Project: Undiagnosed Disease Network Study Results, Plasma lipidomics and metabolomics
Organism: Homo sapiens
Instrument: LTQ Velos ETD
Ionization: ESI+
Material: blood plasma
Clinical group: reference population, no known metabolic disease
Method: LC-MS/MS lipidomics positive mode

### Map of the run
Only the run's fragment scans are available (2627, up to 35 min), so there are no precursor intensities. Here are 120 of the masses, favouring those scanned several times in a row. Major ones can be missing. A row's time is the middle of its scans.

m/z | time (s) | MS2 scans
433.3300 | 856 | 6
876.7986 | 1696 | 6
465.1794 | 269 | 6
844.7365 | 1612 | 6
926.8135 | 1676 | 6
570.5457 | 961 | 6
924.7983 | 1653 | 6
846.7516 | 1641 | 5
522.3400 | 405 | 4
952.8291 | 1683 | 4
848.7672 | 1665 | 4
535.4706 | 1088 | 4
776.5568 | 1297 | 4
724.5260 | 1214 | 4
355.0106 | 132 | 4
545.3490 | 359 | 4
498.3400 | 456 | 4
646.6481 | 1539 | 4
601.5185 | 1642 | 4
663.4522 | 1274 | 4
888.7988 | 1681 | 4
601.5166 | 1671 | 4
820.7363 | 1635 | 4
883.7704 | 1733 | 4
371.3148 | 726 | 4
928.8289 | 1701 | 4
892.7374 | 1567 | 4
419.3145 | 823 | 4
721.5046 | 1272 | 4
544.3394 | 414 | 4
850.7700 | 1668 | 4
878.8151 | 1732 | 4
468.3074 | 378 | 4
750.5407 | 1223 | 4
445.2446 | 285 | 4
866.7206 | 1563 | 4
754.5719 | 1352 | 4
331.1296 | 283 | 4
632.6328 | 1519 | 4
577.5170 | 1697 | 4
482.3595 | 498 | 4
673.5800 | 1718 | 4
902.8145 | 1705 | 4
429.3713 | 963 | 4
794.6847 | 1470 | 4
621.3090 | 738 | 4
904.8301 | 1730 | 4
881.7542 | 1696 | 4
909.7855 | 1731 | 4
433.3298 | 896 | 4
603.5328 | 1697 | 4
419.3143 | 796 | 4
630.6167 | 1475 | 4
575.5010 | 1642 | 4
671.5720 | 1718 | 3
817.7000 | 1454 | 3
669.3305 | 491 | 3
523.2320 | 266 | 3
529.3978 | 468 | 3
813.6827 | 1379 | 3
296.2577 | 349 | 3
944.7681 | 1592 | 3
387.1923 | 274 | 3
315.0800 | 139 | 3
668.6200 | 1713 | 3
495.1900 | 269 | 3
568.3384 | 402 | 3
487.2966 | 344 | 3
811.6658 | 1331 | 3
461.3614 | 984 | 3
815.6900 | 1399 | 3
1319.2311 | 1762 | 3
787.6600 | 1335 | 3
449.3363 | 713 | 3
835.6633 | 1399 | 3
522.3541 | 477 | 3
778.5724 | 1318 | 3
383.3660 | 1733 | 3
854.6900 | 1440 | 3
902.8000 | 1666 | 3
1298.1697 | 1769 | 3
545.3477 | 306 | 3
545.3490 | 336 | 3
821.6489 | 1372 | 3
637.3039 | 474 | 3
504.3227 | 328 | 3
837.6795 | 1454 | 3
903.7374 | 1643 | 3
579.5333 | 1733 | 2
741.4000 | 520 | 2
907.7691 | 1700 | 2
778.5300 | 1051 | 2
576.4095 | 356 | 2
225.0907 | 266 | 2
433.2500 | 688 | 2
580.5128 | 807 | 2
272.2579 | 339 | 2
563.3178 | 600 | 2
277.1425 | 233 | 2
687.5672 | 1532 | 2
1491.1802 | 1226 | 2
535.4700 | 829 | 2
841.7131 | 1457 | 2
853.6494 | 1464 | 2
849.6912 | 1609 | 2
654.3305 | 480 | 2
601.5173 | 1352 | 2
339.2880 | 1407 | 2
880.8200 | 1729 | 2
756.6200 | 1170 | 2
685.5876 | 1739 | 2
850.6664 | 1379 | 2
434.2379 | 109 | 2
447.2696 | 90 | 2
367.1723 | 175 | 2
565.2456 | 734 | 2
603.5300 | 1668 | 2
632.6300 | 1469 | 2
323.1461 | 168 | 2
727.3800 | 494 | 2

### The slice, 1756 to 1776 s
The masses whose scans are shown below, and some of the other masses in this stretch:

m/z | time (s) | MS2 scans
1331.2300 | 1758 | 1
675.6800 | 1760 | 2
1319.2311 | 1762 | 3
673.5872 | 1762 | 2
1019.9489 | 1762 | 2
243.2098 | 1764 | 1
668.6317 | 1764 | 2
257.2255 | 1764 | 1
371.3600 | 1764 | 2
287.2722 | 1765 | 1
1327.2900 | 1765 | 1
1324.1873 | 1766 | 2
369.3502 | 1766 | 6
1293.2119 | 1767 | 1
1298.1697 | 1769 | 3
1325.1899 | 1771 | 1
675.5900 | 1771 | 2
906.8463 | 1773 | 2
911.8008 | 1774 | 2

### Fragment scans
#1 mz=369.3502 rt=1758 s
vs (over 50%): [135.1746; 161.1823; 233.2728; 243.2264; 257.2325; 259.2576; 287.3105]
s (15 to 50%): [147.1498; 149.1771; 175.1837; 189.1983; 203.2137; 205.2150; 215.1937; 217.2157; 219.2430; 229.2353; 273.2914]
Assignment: Ion formula C27H45+; adduct and structure open. This scan alone may not settle the call. Some main peaks are unassigned, so the spectrum may be mixed.

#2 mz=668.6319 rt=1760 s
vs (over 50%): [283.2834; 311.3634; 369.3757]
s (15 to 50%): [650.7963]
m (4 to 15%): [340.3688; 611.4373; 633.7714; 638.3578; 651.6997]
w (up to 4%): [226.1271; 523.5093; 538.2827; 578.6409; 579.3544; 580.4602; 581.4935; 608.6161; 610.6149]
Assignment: Ion formula C45H82NO2+; adduct and structure open. This scan alone may not settle the call. Some main peaks are unassigned, so the spectrum may be mixed.

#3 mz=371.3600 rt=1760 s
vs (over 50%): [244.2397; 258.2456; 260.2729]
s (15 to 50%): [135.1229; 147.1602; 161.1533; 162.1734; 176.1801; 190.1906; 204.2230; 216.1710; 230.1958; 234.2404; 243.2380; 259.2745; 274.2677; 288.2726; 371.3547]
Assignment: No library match. Formula: undetermined. Small ions: 161.1533 C9H21O2+, 147.1602 C6H19N4+.

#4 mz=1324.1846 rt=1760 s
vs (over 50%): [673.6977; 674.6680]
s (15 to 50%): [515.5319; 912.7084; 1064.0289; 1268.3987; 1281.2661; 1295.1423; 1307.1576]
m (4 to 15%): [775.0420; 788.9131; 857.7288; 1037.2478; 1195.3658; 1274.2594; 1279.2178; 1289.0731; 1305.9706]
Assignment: Ion formula C90H156NaO4+; adduct and structure open. This ion alone may not settle the call. Some main peaks are unassigned, so the spectrum may be mixed.

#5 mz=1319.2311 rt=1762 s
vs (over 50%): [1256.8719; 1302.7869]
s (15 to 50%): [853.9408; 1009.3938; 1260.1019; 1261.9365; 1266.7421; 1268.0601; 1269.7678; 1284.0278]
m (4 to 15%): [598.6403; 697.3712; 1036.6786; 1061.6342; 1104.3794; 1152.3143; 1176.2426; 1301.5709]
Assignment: Ion formula probably C90H160NO4+. This ion alone may not settle the call. Some main peaks are unassigned, so the spectrum may be mixed.

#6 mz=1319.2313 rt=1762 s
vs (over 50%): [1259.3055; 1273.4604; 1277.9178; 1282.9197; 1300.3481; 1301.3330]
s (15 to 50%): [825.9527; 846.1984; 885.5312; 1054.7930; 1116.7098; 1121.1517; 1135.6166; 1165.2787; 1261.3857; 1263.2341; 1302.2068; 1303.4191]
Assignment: Ion formula probably C90H160NO4+. This ion alone may not settle the call.

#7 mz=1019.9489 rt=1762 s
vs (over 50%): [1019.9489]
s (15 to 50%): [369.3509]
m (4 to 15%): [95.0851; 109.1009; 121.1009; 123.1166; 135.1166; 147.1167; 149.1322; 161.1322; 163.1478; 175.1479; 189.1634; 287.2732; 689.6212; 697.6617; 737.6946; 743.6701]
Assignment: Likely formula C72H122O2 ([M+H]+, ion C72H123O2+). This scan alone may not settle the call.
Peaks: 95.0851 C7H11+ | 109.1009 C8H13+ | 121.1009 C9H13+ | 123.1166 C9H15+ | 135.1166 C10H15+ | 147.1167 C11H15+ | 149.1322 C11H17+ | 161.1322 C12H17+ | 163.1478 C12H19+ | 175.1479 C13H19+ | 189.1634 C14H21+ | 287.2732 C21H35+ | 369.3509 C27H45+ | 689.6212 C48H81O2+ | 697.6617 C51H85+ | 737.6946 C54H89+ | 743.6701 C52H87O2+ | 1019.9489 C72H123O2+ (precursor)
Structure candidates for C72H122O2 [M+H]+, most likely first: CC(C)CCCC(C)C1CCC2C3CC=C4CC(CCCCCCCCC=CCCCCCCCC(=O)OC5CCC6(C)C(=CCC7C6CCC6(C)C(C(C)CCCC(C)C)CCC76)C5)CCC4(C)C3CCC12C (25%) | not listed (75%)

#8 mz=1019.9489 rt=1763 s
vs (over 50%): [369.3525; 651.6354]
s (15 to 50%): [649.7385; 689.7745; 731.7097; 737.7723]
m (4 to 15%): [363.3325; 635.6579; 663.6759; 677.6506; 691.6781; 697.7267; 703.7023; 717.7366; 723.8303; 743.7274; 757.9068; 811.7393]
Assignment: Ion formula probably C72H123O2+. This scan alone may not settle the call.

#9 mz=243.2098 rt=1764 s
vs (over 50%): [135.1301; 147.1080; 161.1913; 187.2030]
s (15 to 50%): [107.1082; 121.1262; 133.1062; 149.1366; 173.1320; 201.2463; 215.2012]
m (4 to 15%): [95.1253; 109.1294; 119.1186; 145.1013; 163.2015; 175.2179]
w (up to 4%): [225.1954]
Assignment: Ion formula C18H27+; adduct and structure open. This scan alone may not settle the call. Some main peaks are unassigned, so the spectrum may be mixed.

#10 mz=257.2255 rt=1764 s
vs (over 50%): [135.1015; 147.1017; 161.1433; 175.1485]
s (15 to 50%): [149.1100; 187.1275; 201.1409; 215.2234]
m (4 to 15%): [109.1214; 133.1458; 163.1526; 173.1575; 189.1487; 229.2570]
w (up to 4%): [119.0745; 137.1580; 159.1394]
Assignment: Ion formula C19H29+; adduct and structure open. This scan alone may not settle the call. Some main peaks are unassigned, so the spectrum may be mixed.

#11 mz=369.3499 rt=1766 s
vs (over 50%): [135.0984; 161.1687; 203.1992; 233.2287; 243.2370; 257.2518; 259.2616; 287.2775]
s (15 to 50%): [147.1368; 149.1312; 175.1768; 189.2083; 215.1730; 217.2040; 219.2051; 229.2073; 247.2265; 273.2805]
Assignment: Ion formula probably C27H45+. This scan alone may not settle the call. Some main peaks are unassigned, so the spectrum may be mixed.

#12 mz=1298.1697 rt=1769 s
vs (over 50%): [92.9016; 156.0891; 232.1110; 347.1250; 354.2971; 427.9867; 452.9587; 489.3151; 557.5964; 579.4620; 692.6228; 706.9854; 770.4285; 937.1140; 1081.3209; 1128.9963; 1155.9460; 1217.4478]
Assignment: Ion formula probably C90H153O4+. This ion alone may not settle the call.

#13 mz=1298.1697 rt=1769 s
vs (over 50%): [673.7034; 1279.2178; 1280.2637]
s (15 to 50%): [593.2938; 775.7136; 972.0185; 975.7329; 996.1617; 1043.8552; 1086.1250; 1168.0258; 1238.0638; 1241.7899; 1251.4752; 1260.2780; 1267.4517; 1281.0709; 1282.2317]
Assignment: Ion formula probably C90H153O4+. This ion alone may not settle the call.

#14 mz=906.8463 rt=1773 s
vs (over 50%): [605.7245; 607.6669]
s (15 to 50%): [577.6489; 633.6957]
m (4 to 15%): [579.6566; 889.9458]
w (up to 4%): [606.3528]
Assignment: Ion formula probably C57H112NO6+.

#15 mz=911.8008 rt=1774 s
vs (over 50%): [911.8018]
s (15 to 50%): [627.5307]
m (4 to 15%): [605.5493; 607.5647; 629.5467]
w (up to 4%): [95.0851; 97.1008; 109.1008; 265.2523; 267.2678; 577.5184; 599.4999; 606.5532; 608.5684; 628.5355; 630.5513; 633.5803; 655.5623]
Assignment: Likely formula C57H108O6 ([M+Na]+, ion C57H108NaO6+).
Peaks: 95.0851 C7H11+ | 97.1008 C7H13+ | 109.1008 C8H13+ | 265.2523 C18H33O+ | 267.2678 C18H35O+ | 577.5184 C37H69O4+ | 599.4999 C37H68NaO4+ | 627.5307 C39H72NaO4+ | 655.5623 C41H76NaO4+ | 911.8018 C57H108NaO6+ (precursor)

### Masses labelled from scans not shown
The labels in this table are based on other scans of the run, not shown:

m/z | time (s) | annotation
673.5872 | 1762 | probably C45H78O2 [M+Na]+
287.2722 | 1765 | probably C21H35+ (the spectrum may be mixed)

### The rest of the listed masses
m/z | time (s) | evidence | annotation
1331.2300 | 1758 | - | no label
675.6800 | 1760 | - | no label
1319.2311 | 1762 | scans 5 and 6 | tentatively C90H160NO4+ (the spectrum may be mixed)
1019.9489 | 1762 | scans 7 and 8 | probably C72H122O2 [M+H]+
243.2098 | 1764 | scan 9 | probably C18H27+ (the spectrum may be mixed)
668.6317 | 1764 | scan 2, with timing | probably [M+NH4]+ of the molecule that gives 673.5872 (C45H78O2)
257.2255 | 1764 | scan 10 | probably C19H29+ (the spectrum may be mixed)
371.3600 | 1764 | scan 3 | no label
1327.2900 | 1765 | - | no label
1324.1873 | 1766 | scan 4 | probably C90H156NaO4+ (the spectrum may be mixed)
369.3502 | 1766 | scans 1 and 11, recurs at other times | probably C27H45+ (the spectrum may be mixed) (perhaps background, or a peak's tail)
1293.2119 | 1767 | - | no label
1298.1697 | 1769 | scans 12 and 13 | tentatively C90H153O4+
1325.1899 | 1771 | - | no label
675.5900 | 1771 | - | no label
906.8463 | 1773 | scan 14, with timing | probably [M+NH4]+ of the molecule that gives 911.8008 (C57H108O6)
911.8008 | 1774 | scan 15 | probably C57H108O6 [M+Na]+

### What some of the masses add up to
- At 1762 s, 2 masses probably come from one molecule, C45H78O2: 673.5872 [M+Na]+ and 668.6317 [M+NH4]+.
- At 1774 s, 2 masses probably come from one molecule, C57H108O6: 911.8008 [M+Na]+ and 906.8463 [M+NH4]+.